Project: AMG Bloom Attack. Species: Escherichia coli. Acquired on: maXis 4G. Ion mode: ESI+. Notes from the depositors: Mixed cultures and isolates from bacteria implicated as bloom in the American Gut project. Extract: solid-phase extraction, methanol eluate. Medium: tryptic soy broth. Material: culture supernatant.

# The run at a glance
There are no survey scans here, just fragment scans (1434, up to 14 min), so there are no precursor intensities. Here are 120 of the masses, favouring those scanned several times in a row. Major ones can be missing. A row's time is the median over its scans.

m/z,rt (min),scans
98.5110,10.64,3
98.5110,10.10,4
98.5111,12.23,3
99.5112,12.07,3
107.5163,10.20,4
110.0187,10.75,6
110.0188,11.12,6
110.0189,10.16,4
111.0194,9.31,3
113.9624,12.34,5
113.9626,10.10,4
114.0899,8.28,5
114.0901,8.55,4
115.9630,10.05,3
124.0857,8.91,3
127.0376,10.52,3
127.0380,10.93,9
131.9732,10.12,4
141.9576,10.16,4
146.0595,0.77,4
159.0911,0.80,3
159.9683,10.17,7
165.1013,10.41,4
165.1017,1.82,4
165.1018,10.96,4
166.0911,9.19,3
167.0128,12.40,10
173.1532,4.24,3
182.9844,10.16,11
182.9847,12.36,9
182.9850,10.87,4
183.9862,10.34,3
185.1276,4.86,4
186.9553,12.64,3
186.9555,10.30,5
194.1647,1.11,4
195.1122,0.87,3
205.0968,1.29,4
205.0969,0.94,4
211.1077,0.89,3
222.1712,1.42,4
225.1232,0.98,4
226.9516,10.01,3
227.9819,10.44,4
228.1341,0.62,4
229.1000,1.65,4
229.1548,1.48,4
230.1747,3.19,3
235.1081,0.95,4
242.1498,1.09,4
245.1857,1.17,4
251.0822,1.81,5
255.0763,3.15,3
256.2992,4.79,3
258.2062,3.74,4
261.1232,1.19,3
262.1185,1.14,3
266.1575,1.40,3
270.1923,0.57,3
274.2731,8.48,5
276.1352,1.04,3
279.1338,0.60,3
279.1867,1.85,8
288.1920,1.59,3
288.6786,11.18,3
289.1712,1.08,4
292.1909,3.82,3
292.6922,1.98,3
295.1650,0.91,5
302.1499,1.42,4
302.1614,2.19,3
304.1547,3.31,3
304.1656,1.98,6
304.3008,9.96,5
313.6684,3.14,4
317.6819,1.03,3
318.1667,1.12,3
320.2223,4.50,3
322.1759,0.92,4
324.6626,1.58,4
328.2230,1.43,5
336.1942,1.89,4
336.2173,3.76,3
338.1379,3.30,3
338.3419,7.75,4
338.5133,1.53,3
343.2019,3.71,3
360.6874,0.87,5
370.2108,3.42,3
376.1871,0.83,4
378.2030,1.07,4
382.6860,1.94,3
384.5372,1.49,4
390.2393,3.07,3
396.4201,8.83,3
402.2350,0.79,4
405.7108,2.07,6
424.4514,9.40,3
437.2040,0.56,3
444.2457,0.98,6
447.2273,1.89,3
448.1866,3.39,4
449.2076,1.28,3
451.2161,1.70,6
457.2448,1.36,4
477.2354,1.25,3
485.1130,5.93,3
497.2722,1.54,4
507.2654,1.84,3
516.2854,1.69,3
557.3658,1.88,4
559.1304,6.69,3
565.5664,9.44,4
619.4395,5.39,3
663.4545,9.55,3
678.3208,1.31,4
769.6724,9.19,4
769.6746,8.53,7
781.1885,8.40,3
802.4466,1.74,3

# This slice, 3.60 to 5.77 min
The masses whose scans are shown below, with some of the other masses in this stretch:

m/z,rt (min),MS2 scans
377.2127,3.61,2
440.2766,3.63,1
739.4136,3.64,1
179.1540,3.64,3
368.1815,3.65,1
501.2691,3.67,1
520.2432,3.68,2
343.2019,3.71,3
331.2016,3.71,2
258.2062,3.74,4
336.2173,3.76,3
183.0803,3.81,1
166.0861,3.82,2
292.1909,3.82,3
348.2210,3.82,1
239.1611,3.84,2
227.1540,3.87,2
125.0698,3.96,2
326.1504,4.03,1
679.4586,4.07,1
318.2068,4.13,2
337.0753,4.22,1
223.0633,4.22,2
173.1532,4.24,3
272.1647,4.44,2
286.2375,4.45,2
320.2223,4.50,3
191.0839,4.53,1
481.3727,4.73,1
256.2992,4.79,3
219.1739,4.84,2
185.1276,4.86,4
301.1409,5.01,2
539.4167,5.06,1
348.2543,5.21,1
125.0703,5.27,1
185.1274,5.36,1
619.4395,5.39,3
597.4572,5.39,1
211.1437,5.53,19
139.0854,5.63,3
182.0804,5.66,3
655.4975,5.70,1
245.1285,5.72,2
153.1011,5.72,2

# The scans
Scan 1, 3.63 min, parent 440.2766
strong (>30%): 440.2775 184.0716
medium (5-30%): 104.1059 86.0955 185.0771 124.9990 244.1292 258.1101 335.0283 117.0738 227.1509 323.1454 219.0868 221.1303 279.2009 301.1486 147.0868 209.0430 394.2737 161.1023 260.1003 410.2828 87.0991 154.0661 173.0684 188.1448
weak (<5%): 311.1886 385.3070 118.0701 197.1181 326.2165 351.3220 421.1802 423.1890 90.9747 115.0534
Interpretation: LPC 12:0, C20H42NO7P, [M+H]+; lysophosphatidylcholine by its class-specific fragments.
Annotated peaks: 440.2775 C20H43NO7P+ precursor; 244.1292 C8H23NO5P+; 221.1303 C17H17+; 184.0716 C5H15NO4P+; 124.9990 C2H6O4P+; 115.0534 C9H7+; 104.1059 C5H14NO+; 86.0955 C5H12N+

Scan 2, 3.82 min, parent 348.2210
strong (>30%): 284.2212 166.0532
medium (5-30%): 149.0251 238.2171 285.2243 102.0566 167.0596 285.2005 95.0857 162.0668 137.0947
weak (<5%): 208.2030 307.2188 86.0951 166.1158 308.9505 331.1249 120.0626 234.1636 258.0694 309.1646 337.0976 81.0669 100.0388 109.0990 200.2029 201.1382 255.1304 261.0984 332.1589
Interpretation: C17H34NO4S+; most likely C17H33NO4S as [M+H]+. No structure assigned. Likely class: Carboxylic acids and derivatives.
Possible structures for C17H33NO4S [M+H]+ (probability): 2-(dodecanoylamino)-4-methylsulfinylbutanoic acid, CCCCCCCCCCCC(=O)NC(CCS(C)=O)C(=O)O (in silico): 15%; none of these: 85%
Annotated peaks: 284.2212 C16H30NO3+ (CH4OS lost); 166.0532 C5H12NO3S+; 137.0947 C9H13O+; 95.0857 C7H11+; 86.0951 C5H12N+

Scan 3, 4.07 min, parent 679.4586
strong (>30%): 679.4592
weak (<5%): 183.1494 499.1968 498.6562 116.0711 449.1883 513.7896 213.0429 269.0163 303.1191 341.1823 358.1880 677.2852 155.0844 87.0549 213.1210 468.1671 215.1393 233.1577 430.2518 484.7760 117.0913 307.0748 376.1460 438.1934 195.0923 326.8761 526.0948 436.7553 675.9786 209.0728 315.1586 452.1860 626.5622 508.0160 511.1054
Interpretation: Best ion formula, uncertain: C33H68NaO12+. Another ion of the same compound would help confirm this.

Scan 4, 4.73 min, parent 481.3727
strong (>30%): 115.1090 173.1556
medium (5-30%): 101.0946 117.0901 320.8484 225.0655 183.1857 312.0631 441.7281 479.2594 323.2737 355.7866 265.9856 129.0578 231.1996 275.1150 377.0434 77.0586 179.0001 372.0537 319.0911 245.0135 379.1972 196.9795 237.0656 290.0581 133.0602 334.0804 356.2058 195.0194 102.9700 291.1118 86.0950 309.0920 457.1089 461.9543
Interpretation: Composition C25H53O8+; not identified further. This scan alone may not settle the call. Much of the strong signal is not assigned to this ion.

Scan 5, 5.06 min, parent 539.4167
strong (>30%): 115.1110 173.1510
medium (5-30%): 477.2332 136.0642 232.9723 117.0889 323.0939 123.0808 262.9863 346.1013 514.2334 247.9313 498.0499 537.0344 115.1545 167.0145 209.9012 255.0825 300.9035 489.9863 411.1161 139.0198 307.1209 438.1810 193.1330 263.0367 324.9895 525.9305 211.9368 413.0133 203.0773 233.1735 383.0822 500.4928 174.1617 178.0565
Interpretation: Best ion formula, uncertain: C28H59O9+. Much of the strong signal is not assigned to this ion.

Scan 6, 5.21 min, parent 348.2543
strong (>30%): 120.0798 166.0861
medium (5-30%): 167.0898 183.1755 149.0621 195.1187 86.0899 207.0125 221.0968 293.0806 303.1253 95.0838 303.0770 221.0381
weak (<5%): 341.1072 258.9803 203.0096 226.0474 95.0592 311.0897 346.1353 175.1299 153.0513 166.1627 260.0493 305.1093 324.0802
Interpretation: Composition C21H34NO3+; not identified further. Likely class: Carboxylic acids and derivatives.
Annotated peaks: 166.0861 C9H12NO2+; 120.0798 C8H10N+

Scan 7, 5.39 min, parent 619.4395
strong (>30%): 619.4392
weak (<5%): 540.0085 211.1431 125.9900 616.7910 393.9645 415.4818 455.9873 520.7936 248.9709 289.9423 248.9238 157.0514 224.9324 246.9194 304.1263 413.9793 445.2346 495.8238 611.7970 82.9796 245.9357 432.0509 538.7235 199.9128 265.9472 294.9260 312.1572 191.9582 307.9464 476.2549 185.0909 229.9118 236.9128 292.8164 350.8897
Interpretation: Best ion formula, uncertain: C31H64NaO10+. Another ion of the same compound would help confirm this.

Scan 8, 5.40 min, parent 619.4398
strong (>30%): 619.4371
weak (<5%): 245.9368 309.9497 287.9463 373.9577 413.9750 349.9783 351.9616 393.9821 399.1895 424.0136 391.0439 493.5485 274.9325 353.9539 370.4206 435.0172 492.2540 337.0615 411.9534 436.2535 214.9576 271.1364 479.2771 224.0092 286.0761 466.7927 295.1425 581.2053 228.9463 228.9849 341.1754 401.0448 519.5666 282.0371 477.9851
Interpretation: Best ion formula, uncertain: C31H64NaO10+. Another ion of the same compound would help confirm this.

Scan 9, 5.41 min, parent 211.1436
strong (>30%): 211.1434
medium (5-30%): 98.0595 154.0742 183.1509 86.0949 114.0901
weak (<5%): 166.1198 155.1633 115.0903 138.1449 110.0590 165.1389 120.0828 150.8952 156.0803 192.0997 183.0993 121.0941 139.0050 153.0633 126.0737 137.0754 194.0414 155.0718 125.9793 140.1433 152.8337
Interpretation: Tentatively Cyclo(proline-leucine), CC(C)CC1NC(=O)C2CCCN2C1=O or a related isomer (C11H18N2O2, [M+H]+).

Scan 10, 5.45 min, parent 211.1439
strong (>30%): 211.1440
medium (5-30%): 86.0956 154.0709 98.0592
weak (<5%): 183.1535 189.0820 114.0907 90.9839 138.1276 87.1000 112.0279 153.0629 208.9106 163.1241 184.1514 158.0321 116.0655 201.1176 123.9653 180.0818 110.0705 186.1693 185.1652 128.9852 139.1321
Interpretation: Tentatively Cyclo(proline-leucine), CC(C)CC1NC(=O)C2CCCN2C1=O or a related isomer (C11H18N2O2, [M+H]+).

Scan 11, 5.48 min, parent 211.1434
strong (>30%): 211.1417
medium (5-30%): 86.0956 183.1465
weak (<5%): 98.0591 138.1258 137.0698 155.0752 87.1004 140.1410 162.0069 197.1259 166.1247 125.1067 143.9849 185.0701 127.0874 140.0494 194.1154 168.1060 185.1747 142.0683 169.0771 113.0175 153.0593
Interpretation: C11H19N2O2+; most likely C11H18N2O2 as [M+H]+. No structure assigned. Likely class: Carboxylic acids and derivatives.
Possible structures for C11H18N2O2 [M+H]+ (probability): Cyclo(proline-leucine), CC(C)CC1NC(=O)C2CCCN2C1=O: 34%; CCCCC1NC(=O)C2CCCN2C1=O: 7%; none of these: 59%
Annotated peaks: 211.1417 C11H19N2O2+ precursor; 194.1154 C11H16NO2+ (NH3 lost); 138.1258 C9H16N+ (C2H3NO2 lost); 137.0698 C7H9N2O+ (C4H10O lost); 125.1067 C7H13N2+ (C4H6O2 lost); 98.0591 C5H8NO+; 86.0956 C5H12N+

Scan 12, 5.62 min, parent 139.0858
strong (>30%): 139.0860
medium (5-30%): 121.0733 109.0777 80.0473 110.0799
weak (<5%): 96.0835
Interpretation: Composition C7H11N2O+; not identified further. This scan alone may not settle the call.

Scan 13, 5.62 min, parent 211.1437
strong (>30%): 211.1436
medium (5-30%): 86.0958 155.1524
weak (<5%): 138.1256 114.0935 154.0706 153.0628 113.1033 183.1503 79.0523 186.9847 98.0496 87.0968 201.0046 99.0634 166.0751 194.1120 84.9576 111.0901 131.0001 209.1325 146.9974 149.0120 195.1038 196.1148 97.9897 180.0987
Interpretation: Tentatively Cyclo(proline-leucine), CC(C)CC1NC(=O)C2CCCN2C1=O or a related isomer (C11H18N2O2, [M+H]+). Likely class: Carboxylic acids and derivatives.
Annotated peaks: 211.1436 C11H19N2O2+ precursor; 155.1524 C9H19N2+ (C2O2 lost); 111.0901 C6H11N2+; 86.0958 C5H12N+

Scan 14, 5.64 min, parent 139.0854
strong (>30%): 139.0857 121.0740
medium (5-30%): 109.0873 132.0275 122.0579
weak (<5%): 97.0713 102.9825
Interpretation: Mass differences fit NH3 to 122.0579, H2O to 121.0740.

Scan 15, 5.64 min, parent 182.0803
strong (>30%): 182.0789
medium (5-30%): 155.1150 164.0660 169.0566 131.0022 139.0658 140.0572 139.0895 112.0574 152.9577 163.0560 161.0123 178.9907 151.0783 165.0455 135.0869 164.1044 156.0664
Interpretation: Best ion formula, uncertain: C9H12NO3+. This scan alone may not settle the call.

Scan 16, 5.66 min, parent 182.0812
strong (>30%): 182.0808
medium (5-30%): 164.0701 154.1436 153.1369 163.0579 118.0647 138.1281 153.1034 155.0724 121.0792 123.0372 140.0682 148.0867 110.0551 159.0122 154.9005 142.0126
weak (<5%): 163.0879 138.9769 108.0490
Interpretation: C9H12NO3+; most likely C9H11NO3 as [M+H]+. No structure assigned.

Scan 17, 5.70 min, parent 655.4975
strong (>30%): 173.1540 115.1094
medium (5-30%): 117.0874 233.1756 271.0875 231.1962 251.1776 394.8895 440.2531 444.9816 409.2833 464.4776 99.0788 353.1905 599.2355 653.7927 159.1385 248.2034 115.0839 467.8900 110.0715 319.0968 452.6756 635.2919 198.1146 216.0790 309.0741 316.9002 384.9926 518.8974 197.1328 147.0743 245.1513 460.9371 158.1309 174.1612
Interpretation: Composition C34H71O11+; not identified further. This scan alone may not settle the call.

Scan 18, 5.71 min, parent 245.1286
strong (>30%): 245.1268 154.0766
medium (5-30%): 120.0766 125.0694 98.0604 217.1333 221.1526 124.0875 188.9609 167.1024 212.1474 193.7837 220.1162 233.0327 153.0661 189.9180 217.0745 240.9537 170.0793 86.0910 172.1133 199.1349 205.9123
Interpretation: C14H17N2O2+; most likely C14H16N2O2 as [M+H]+. No structure assigned.

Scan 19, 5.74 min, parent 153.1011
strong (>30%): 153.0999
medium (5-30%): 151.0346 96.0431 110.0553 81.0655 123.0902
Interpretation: Composition C8H13N2O+; not identified further. This scan alone may not settle the call.

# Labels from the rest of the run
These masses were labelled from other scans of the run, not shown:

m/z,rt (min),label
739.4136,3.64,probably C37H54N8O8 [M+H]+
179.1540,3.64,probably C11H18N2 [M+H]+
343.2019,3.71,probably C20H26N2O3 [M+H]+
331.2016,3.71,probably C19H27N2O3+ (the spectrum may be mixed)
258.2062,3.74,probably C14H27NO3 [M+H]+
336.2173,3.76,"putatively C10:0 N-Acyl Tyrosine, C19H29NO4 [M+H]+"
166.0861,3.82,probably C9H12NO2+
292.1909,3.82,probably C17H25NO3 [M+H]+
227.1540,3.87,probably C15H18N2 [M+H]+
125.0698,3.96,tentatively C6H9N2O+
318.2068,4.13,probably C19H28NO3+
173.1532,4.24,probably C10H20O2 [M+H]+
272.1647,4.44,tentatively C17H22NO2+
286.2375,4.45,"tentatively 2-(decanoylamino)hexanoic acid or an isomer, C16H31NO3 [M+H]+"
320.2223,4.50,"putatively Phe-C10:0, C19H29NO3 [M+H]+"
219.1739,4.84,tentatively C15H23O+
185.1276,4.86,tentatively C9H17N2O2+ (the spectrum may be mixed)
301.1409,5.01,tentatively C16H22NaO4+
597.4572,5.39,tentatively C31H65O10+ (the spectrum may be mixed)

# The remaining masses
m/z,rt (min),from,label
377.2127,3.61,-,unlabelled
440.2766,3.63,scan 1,"LPC 12:0, C20H42NO7P [M+H]+"
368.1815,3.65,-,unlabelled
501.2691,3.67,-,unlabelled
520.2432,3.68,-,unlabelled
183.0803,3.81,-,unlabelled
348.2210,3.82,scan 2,probably C17H33NO4S [M+H]+
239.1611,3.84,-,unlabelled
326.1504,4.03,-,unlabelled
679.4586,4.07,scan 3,tentatively C33H68NaO12+
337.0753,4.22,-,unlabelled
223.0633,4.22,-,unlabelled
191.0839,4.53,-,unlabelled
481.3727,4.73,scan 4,probably C25H53O8+ (the spectrum may be mixed)
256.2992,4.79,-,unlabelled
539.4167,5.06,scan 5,tentatively C28H59O9+ (the spectrum may be mixed)
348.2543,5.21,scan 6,C21H34NO3+
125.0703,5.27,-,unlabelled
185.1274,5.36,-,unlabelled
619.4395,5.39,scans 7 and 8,tentatively C31H64NaO10+
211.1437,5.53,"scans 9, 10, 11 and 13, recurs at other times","tentatively Cyclo(proline-leucine) or an isomer, C11H18N2O2 [M+H]+ (perhaps background, or a peak's tail)"
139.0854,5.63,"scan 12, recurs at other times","probably C7H11N2O+ (perhaps background, or a peak's tail)"
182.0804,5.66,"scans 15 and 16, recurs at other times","probably C9H11NO3 [M+H]+ (perhaps background, or a peak's tail)"
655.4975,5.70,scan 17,probably C34H71O11+
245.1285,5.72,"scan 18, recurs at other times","probably C14H16N2O2 [M+H]+ (perhaps background, or a peak's tail)"
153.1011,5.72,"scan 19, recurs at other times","probably C8H13N2O+ (perhaps background, or a peak's tail)"